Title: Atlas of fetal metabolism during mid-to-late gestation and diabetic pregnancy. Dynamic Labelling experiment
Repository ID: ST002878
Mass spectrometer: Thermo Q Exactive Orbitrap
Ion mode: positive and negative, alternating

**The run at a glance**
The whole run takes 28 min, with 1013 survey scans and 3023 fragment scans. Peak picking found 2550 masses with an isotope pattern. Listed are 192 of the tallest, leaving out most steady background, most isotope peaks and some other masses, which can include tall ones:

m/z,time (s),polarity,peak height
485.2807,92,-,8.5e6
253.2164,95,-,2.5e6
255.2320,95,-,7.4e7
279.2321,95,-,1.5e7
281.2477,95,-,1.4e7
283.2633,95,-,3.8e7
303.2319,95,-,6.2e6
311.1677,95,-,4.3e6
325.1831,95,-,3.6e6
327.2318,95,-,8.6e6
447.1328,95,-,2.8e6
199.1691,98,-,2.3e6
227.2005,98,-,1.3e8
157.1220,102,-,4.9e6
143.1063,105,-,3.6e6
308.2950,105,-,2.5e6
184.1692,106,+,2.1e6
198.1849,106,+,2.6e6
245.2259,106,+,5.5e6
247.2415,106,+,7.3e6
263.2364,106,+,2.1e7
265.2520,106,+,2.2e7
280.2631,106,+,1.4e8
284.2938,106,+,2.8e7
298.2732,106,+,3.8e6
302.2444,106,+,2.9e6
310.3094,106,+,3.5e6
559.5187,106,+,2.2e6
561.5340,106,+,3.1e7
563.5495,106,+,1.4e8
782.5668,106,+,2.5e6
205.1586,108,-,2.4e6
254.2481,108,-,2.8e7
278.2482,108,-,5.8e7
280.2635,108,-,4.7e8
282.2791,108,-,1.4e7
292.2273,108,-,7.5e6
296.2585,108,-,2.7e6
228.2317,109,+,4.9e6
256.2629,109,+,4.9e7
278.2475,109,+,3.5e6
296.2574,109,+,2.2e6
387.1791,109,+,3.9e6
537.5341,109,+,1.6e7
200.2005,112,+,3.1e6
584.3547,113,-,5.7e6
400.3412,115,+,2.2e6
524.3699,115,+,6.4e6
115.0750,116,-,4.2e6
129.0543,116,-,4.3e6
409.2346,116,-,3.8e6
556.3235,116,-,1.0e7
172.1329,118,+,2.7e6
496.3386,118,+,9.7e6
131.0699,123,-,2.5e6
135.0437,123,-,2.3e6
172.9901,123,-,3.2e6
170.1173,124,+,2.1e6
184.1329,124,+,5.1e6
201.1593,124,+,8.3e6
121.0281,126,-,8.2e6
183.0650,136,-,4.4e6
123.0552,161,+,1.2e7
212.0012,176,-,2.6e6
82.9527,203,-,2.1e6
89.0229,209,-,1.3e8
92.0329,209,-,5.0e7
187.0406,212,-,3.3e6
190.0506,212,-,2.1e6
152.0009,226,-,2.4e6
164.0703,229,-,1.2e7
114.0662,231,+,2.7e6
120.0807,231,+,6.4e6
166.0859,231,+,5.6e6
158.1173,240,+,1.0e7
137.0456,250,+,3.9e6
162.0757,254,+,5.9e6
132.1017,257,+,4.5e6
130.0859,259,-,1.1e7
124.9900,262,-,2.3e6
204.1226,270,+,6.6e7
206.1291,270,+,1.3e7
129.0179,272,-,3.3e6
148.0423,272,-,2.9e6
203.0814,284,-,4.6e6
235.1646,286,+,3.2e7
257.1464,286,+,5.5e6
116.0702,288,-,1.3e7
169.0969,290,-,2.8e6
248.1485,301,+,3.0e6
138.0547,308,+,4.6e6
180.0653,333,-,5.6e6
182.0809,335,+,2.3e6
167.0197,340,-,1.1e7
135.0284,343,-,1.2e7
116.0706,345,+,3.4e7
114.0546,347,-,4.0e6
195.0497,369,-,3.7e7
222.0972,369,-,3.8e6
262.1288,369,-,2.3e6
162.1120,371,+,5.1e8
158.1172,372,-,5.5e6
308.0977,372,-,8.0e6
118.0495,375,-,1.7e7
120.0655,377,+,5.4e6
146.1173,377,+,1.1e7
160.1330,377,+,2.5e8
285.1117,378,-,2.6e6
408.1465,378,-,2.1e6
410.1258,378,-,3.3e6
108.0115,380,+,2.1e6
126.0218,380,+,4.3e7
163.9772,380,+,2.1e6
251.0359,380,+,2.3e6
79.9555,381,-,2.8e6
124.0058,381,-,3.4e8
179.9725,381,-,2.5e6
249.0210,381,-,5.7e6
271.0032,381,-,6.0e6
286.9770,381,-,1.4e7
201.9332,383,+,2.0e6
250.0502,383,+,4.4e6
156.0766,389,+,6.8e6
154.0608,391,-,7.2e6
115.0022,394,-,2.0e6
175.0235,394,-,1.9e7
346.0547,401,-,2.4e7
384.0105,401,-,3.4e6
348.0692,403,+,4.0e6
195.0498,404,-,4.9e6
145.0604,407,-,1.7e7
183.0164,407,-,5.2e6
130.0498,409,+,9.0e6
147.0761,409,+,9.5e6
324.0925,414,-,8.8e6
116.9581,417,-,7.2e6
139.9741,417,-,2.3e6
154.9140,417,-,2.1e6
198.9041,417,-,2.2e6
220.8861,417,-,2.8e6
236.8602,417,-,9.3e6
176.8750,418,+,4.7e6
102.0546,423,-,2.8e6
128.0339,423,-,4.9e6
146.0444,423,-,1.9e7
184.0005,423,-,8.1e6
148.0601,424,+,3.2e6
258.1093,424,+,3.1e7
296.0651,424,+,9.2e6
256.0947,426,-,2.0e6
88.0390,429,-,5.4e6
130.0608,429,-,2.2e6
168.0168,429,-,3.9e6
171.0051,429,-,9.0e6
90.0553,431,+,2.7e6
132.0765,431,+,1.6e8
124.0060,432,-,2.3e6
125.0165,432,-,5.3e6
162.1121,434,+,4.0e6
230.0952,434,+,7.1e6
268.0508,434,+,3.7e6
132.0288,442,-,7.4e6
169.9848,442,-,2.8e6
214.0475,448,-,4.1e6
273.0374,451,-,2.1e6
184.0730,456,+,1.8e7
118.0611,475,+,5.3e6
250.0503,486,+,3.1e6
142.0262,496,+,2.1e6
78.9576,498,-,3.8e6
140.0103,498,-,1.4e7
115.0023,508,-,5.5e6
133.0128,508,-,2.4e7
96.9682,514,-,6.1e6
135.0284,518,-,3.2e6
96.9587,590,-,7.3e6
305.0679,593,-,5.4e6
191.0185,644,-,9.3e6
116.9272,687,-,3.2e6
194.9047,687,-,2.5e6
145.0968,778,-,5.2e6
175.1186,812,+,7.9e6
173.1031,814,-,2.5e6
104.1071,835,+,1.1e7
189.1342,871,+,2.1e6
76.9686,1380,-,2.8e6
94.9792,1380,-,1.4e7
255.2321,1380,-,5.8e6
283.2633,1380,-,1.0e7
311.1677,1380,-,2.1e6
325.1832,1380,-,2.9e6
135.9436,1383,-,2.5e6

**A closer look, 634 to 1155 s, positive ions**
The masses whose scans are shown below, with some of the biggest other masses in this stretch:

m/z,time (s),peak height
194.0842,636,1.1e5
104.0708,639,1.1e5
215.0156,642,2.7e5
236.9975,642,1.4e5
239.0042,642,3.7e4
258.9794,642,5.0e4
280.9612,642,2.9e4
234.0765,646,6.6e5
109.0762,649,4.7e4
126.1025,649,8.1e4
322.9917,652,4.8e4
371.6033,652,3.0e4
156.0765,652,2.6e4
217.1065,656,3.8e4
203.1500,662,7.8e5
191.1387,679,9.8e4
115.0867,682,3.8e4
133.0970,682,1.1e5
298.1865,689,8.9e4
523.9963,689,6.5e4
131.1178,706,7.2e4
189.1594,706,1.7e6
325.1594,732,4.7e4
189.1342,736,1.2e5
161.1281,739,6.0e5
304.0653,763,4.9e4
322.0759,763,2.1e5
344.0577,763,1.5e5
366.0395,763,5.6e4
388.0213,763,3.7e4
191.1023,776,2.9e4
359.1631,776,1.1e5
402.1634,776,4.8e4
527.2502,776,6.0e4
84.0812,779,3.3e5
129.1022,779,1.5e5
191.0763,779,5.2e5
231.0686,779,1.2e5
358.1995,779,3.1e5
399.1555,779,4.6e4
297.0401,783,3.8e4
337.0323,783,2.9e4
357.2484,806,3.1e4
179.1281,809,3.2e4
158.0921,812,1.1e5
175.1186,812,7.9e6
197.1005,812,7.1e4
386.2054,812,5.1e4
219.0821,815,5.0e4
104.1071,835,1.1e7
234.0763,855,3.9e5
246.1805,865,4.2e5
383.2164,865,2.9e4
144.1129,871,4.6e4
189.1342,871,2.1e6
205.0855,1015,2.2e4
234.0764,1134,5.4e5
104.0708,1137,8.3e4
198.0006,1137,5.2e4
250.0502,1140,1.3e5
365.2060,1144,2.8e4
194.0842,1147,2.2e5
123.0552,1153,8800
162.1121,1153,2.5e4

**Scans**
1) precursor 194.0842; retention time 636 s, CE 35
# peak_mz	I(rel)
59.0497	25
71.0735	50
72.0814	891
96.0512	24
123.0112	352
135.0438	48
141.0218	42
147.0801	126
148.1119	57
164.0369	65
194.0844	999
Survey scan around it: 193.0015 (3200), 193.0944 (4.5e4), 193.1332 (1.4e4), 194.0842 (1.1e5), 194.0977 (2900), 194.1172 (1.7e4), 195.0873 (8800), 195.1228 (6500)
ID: Ion formula probably C7H16NO3S+.
Peak formulas, by exact mass: 194.0844 C7H16NO3S+ precursor; 164.0369 C5H10NO3S+ (loss of C2H6); 123.0112 C3H7O3S+ (loss of C4H9N); 72.0814 C4H10N+

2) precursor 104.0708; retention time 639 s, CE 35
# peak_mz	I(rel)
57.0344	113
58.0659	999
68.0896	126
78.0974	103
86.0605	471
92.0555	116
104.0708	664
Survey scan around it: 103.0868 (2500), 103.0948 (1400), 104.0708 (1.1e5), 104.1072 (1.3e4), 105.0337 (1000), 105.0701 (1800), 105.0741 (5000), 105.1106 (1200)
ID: Tentatively 3-aminoisobutanoic acid, CC(CN)C(=O)O or a related isomer (C4H9NO2, [M+H]+).
Possible structures for C4H9NO2 [M+H]+ (probability): 3-aminoisobutanoic acid, CC(CN)C(=O)O: 0.35; none of these: 0.65
Peak formulas, by exact mass: 104.0708 C4H10NO2+ precursor; 86.0605 C4H8NO+ (loss of H2O); 58.0659 C3H8N+ (loss of CH2O2); 57.0344 C3H5O+ (loss of CH5NO)

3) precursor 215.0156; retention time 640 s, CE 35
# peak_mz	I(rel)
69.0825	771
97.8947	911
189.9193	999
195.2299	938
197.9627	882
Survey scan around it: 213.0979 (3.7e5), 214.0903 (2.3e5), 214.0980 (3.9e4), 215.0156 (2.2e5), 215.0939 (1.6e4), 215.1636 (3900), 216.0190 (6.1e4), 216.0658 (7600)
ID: Likely inorganic or metal-containing ion.

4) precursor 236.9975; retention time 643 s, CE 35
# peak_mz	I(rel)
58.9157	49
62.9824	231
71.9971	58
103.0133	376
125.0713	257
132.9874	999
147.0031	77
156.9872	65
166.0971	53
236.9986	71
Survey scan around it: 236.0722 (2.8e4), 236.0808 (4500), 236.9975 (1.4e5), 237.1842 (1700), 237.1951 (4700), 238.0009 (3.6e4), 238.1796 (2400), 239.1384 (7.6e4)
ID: Likely inorganic or metal-containing ion.

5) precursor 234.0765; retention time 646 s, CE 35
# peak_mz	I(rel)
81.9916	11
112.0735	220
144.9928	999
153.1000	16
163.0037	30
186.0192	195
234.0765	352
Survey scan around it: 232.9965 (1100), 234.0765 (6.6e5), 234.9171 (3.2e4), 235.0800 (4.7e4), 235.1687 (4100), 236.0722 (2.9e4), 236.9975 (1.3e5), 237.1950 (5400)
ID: [M+Na]+ of C7H17NO4S; best candidate, uncertain: C[N+](C)(CCO)CCCS(=O)(=O)[O-].
Possible structures for C7H17NO4S [M+Na]+ (probability): C[N+](C)(CCO)CCCS(=O)(=O)[O-]: 0.53; none of these: 0.47
Peak formulas, by exact mass: 234.0765 C7H17NNaO4S+ precursor; 144.9928 C3H6NaO3S+ (loss of C4H11NO); 112.0735 C4H11NNaO+

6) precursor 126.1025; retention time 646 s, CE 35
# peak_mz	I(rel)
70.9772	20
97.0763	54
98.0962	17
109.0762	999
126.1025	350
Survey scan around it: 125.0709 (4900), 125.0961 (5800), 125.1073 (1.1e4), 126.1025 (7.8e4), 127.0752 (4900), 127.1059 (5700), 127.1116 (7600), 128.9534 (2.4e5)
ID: The ion is C6H12N3+.
Possible structures for C6H11N3 [M+H]+ (probability): 4-Methylhistamine, Cc1[nH]cnc1CCN: 0.16; 1-Methylhistamine, Cn1cnc(CCN)c1: 0.14; none of these: 0.70
Peak formulas, by exact mass: 126.1025 C6H12N3+ precursor; 109.0762 C6H9N2+ (loss of NH3); 97.0763 C5H9N2+ (loss of CH3N)

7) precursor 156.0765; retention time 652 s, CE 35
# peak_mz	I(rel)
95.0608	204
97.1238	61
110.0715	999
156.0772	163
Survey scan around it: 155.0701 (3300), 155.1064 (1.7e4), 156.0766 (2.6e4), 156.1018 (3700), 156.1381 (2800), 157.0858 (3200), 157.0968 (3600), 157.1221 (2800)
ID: C6H10N3O2+; most likely C6H9N3O2 as [M+H]+. No structure assigned.
Possible structures for C6H9N3O2 [M+H]+ (probability): histidine, NC(Cc1c[nH]cn1)C(=O)O: 0.32; 3-Imidazolyl-alanine, NC(Cc1ncc[nH]1)C(=O)O: 0.08; Cc1ncc(N)n1CC(=O)O (in silico): 0.03; none of these: 0.57
Peak formulas, by exact mass: 156.0772 C6H10N3O2+ precursor; 110.0715 C5H8N3+ (loss of CH2O2); 95.0608 C5H7N2+ (loss of CH3NO2)

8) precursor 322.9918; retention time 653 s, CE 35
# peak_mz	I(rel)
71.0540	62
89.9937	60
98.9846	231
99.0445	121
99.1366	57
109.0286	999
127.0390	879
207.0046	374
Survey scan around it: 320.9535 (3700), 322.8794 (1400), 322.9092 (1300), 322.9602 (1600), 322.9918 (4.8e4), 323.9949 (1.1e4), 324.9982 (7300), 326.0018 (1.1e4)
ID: Fragments with one fitting formula: 109.0286 C6H5O2+, 99.0445 C5H7O2+. Tentative formulas, best first: C11H9NaO8P+, score 0.28.

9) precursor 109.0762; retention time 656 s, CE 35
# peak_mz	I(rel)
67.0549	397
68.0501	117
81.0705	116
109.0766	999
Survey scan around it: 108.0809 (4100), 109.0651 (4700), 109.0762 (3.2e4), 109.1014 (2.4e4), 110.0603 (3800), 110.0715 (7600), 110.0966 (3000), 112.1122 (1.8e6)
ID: Elutes with scan 6, whose fragments include this mass, so it may be a piece broken off in the ion source. From this scan alone: C6H9N2+; most likely C6H8N2 as [M+H]+. No structure assigned.
Possible structures for C6H8N2 [M+H]+ (probability): 2,6-dimethylpyrazine, Cc1cncc(C)n1: 0.35; 2,4-dimethylpyrimidine, Cc1ccnc(C)n1: 0.07; 2,5-dimethylpyrazine, Cc1cnc(C)cn1: 0.06; 2,3-dimethylpyrazine, Cc1nccnc1C: 0.03; none of these: 0.49
Peak formulas, by exact mass: 109.0766 C6H9N2+ precursor; 68.0501 C4H6N+ (loss of C2H3N); 67.0549 C5H7+ (loss of CH2N2)

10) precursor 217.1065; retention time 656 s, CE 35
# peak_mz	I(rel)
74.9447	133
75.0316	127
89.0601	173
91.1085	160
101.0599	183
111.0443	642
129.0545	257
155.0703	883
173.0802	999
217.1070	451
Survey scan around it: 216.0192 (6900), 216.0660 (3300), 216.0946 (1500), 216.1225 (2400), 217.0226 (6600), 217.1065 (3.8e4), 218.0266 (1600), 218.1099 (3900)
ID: Tentatively Lactone G (AA-DEG), O=C1CCCCC(=O)OCCOCCO1 or a related isomer (C10H16O5, [M+H]+).
Possible structures for C10H16O5 [M+H]+ (probability): Lactone G (AA-DEG), O=C1CCCCC(=O)OCCOCCO1: 0.30; none of these: 0.70
Peak formulas, by exact mass: 217.1070 C10H17O5+ precursor; 173.0802 C8H13O4+ (loss of C2H4O); 155.0703 C8H11O3+ (loss of C2H6O2); 129.0545 C6H9O3+ (loss of C4H8O2); 111.0443 C6H7O2+; 101.0599 C5H9O2+; 89.0601 C4H9O2+

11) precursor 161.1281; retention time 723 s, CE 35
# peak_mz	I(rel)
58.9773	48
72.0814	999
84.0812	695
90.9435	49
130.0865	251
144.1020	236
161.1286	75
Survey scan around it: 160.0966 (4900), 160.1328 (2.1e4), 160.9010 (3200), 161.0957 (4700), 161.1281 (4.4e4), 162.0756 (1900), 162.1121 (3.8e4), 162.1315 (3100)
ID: The ion is C7H17N2O2+. Likely class: Carboxylic acids and derivatives.
Peak formulas, by exact mass: 161.1286 C7H17N2O2+ precursor; 144.1020 C7H14NO2+ (loss of NH3); 130.0865 C6H12NO2+ (loss of CH5N); 84.0812 C5H10N+ (loss of C2H7NO2); 72.0814 C4H10N+ (loss of C3H7NO2)

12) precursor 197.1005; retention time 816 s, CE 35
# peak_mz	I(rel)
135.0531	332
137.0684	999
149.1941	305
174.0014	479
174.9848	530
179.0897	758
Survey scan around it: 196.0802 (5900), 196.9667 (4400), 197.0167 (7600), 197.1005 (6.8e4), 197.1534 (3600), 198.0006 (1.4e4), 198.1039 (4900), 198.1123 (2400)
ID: The ion is C6H14N4NaO2+.
Possible structures for C6H14N4O2 [M+Na]+ (probability): Arginine, NC(N)=NCCCC(N)C(=O)O: 0.18; none of these: 0.82
Peak formulas, by exact mass: 179.0897 C6H12N4NaO+ (loss of H2O); 137.0684 C5H10N2NaO+ (loss of CH4N2O); 135.0531 C5H8N2NaO+ (loss of CH6N2O)

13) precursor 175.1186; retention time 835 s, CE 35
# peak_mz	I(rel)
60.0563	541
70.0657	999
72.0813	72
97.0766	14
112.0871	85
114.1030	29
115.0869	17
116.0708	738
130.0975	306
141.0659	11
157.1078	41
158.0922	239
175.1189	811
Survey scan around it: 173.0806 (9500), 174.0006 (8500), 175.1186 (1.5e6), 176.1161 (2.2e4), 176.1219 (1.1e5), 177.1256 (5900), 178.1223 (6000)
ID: This mass peaks at the same time as that of scan 12, and the two masses fit one molecule, C6H14N4O2, as [M+Na]+ there and [M+H]+ here. Neutral formula C6H14N4O2 ([M+H]+); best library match Arginine, SMILES C(N)(CCCNC(=N)N)C(=O)O.
Peak formulas, by exact mass: 175.1189 C6H15N4O2+ precursor; 158.0922 C6H12N3O2+ (loss of NH3); 157.1078 C6H13N4O+ (loss of H2O); 130.0975 C5H12N3O+ (loss of CH3NO); 116.0708 C5H10NO2+ (*CCCC(N)C(=O)O); 115.0869 C5H11N2O+ (loss of CH4N2O); 114.1030 C5H12N3+ (loss of CH3NO2); 112.0871 C5H10N3+ (loss of CH5NO2); 97.0766 C5H9N2+ (loss of CH6N2O2); 72.0813 C4H10N+; 70.0657 C4H8N+

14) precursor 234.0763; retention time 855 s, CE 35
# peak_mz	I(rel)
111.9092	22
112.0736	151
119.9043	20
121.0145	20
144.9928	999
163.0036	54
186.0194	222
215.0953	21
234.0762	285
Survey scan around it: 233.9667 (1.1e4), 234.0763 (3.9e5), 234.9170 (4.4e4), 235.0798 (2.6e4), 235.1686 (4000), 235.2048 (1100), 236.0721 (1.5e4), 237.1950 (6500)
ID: [M+Na]+ of C7H17NO4S; best candidate, uncertain: C[N+](C)(CCO)CCCS(=O)(=O)[O-].
Possible structures for C7H17NO4S [M+Na]+ (probability): C[N+](C)(CCO)CCCS(=O)(=O)[O-]: 0.52; none of these: 0.48
Peak formulas, by exact mass: 234.0762 C7H17NNaO4S+ precursor; 163.0036 C3H8NaO4S+ (loss of C4H9N); 144.9928 C3H6NaO3S+ (loss of C4H11NO); 112.0736 C4H11NNaO+

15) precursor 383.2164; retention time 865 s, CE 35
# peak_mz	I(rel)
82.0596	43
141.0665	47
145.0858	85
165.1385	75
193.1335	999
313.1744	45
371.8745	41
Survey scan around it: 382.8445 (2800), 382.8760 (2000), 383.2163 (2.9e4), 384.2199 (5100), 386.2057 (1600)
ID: Tentative formulas, best first: C19H31N2O6+, score 0.79. Top candidate: [M+H]+ of C19H30N2O6. Under C19H31N2O6+: assigned ions: 313.1744 C15H25N2O5+, 193.1335 C11H17N2O+, 165.1385 C10H17N2+, 145.0858 C7H13O3+, 141.0665 C6H9N2O2+.

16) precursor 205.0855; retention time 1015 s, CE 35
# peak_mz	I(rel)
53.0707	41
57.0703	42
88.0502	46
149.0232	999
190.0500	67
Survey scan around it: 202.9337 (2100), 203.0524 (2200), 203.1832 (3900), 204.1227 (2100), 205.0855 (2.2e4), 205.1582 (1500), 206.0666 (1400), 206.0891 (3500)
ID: The ion is C12H13O3+.
Possible structures for C12H14O4 [M+H-H2O]+ (probability): Diethyl phthalate, CCOC(=O)c1ccccc1C(=O)OCC: 0.27; Monobutyl phthalate, CCCCOC(=O)c1ccccc1C(=O)O: 0.08; none of these: 0.65
Peak formulas, by exact mass: 149.0232 C8H5O3+ (loss of C4H8); 57.0703 C4H9+

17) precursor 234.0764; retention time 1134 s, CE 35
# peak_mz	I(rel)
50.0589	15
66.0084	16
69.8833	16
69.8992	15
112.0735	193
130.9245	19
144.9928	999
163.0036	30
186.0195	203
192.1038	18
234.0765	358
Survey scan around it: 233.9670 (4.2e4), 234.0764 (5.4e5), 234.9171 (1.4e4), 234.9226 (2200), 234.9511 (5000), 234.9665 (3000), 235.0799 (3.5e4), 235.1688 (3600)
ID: [M+Na]+ of C7H17NO4S; best candidate, uncertain: C[N+](C)(CCO)CCCS(=O)(=O)[O-].
Possible structures for C7H17NO4S [M+Na]+ (probability): C[N+](C)(CCO)CCCS(=O)(=O)[O-]: 0.52; none of these: 0.48
Peak formulas, by exact mass: 234.0765 C7H17NNaO4S+ precursor; 144.9928 C3H6NaO3S+ (loss of C4H11NO); 112.0735 C4H11NNaO+

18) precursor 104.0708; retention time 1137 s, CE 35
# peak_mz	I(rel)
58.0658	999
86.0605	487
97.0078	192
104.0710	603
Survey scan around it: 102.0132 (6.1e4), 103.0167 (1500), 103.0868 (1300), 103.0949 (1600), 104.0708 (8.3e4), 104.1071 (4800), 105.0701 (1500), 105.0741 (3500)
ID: Ion formula probably C4H10NO2+.
Possible structures for C4H9NO2 [M+H]+ (probability): azetidin-1-ylmethanediol, OC(O)N1CCC1: 0.22; none of these: 0.78
Peak formulas, by exact mass: 104.0710 C4H10NO2+ precursor; 86.0605 C4H8NO+ (loss of H2O); 58.0658 C3H8N+ (loss of CH2O2)

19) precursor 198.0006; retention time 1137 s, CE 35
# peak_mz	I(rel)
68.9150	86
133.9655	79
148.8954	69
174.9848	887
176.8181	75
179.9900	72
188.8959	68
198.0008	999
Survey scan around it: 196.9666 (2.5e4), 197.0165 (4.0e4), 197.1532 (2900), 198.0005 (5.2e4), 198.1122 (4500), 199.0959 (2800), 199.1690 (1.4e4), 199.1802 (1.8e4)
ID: Likely inorganic or metal-containing ion.

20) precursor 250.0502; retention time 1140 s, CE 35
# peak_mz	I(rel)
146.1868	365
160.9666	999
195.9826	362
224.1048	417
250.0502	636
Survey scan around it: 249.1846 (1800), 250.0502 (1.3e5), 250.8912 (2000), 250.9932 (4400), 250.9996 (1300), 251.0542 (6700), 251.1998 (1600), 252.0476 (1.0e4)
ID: The ion is C7H17KNO4S+. This ion alone may not settle the call.

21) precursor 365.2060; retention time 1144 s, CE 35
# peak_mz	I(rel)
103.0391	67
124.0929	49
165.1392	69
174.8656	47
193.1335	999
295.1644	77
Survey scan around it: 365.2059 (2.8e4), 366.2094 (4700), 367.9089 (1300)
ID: Tentative formulas, best first: C19H29N2O5+, score 0.68. Top candidate: [M+H]+ of C19H28N2O5. Under C19H29N2O5+: peaks explained: 295.1644 C15H23N2O4+, 193.1335 C11H17N2O+, 165.1392 C10H17N2+, 103.0391 C4H7O3+.

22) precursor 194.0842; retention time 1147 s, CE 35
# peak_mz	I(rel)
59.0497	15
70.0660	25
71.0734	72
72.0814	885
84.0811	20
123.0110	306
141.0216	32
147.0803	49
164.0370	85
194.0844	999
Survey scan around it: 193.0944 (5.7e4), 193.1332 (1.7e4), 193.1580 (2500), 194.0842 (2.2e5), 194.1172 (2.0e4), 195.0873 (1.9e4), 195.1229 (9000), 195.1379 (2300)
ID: Ion formula probably C7H16NO3S+.
Peak formulas, by exact mass: 194.0844 C7H16NO3S+ precursor; 164.0370 C5H10NO3S+ (loss of C2H6); 123.0110 C3H7O3S+ (loss of C4H9N); 72.0814 C4H10N+

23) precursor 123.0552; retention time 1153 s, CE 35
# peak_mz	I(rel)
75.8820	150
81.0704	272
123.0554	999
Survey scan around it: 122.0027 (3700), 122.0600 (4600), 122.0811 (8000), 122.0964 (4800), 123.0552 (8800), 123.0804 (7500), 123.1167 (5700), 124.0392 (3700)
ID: The ion is C6H7N2O+. A better scan would help confirm this. The spectrum may be mixed.

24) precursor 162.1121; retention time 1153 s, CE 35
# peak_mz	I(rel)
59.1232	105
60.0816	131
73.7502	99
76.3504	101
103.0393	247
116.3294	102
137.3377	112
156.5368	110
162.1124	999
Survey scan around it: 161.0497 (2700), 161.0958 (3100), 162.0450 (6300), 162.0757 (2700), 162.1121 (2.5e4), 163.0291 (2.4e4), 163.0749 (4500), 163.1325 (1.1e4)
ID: The ion is C7H16NO3+. A better scan would help confirm this.

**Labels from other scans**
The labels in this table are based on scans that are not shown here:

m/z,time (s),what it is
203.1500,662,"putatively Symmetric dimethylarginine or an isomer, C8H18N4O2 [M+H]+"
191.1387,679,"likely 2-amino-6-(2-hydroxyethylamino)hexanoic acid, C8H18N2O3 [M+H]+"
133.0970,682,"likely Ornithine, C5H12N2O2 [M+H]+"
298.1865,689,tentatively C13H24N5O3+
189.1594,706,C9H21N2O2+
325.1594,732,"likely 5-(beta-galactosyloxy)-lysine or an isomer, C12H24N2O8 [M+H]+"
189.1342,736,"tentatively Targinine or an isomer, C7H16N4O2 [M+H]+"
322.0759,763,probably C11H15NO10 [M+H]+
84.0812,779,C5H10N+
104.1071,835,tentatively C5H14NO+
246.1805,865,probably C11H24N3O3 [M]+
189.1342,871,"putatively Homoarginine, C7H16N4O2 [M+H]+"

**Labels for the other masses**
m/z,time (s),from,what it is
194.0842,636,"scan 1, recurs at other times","tentatively C7H16NO3S+ (perhaps background, or a peak's tail)"
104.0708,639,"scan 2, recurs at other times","tentatively 3-aminoisobutanoic acid or an isomer, C4H9NO2 [M+H]+ (perhaps background, or a peak's tail)"
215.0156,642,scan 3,probably an inorganic or metal-containing ion
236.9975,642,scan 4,probably an inorganic or metal-containing ion
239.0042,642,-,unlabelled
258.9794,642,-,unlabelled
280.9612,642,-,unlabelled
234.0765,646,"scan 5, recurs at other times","tentatively C[N+](C)(CCO)CCCS(=O)(=O)[O-], C7H17NO4S [M+Na]+, usually a lab contaminant (perhaps background, or a peak's tail)"
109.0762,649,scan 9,probably C6H8N2 [M+H]+
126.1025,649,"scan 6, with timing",probably [M+NH4]+ of the molecule that gives 109.0762 (C6H8N2)
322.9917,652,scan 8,unlabelled
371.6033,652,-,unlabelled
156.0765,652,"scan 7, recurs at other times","probably C6H9N3O2 [M+H]+ (perhaps background, or a peak's tail)"
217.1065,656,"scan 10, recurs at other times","tentatively Lactone G (AA-DEG) or an isomer, C10H16O5 [M+H]+, usually a lab contaminant (perhaps background, or a peak's tail)"
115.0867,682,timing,probably [M+H-H2O]+ of the molecule that gives 133.0970 (likely Ornithine)
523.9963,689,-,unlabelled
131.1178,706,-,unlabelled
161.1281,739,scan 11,C7H17N2O2+
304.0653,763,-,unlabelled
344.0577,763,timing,probably [M+Na]+ of the molecule that gives 322.0759 (C11H15NO10)
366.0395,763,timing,probably [M+2Na-H]+ of the molecule that gives 322.0759 (C11H15NO10)
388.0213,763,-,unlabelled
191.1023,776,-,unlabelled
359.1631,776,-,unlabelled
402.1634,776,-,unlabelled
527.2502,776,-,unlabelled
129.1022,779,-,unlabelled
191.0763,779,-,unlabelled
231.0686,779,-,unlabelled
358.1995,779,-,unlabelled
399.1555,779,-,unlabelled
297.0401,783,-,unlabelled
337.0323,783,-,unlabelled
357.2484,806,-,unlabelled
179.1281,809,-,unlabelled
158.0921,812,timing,probably [M+H-NH3]+ of the molecule that gives 175.1186 (putatively Arginine)
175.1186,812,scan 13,"putatively Arginine, C6H14N4O2 [M+H]+"
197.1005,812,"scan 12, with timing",probably [M+Na]+ of the molecule that gives 175.1186 (putatively Arginine)
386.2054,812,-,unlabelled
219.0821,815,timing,probably [M+2Na-H]+ of the molecule that gives 175.1186 (putatively Arginine)
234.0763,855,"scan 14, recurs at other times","tentatively C[N+](C)(CCO)CCCS(=O)(=O)[O-], C7H17NO4S [M+Na]+, usually a lab contaminant (perhaps background, or a peak's tail)"
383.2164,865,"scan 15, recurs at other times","unlabelled (perhaps background, or a peak's tail)"
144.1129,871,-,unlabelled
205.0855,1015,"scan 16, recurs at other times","C12H13O3+ (perhaps background, or a peak's tail)"
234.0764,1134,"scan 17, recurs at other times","tentatively C[N+](C)(CCO)CCCS(=O)(=O)[O-], C7H17NO4S [M+Na]+, usually a lab contaminant (perhaps background, or a peak's tail)"
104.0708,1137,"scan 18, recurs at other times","tentatively C4H10NO2+ (perhaps background, or a peak's tail)"
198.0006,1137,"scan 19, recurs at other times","probably an inorganic or metal-containing ion (perhaps background, or a peak's tail)"
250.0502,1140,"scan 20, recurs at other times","probably C7H17KNO4S+ (perhaps background, or a peak's tail)"
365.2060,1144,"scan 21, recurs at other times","unlabelled (perhaps background, or a peak's tail)"
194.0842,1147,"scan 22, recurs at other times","tentatively C7H16NO3S+ (perhaps background, or a peak's tail)"
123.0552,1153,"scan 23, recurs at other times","probably C6H7N2O+ (the spectrum may be mixed) (perhaps background, or a peak's tail)"
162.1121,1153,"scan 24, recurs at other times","probably C7H16NO3+ (perhaps background, or a peak's tail)"

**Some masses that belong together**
- At 649 s, 2 masses probably come from one molecule, C6H8N2: 109.0762 [M+H]+ and 126.1025 [M+NH4]+.
- At 682 s, 2 masses probably come from one molecule, likely Ornithine (C5H12N2O2): 133.0970 [M+H]+ and 115.0867 [M+H-H2O]+.
- At 763 s, 3 masses probably come from one molecule, C11H15NO10: 322.0759 [M+H]+, 344.0577 [M+Na]+ and 366.0395 [M+2Na-H]+.
- At 812 s, 4 masses probably come from one molecule, putatively Arginine (C6H14N4O2): 175.1186 [M+H]+, 197.1005 [M+Na]+, 219.0821 [M+2Na-H]+ and 158.0921 [M+H-NH3]+.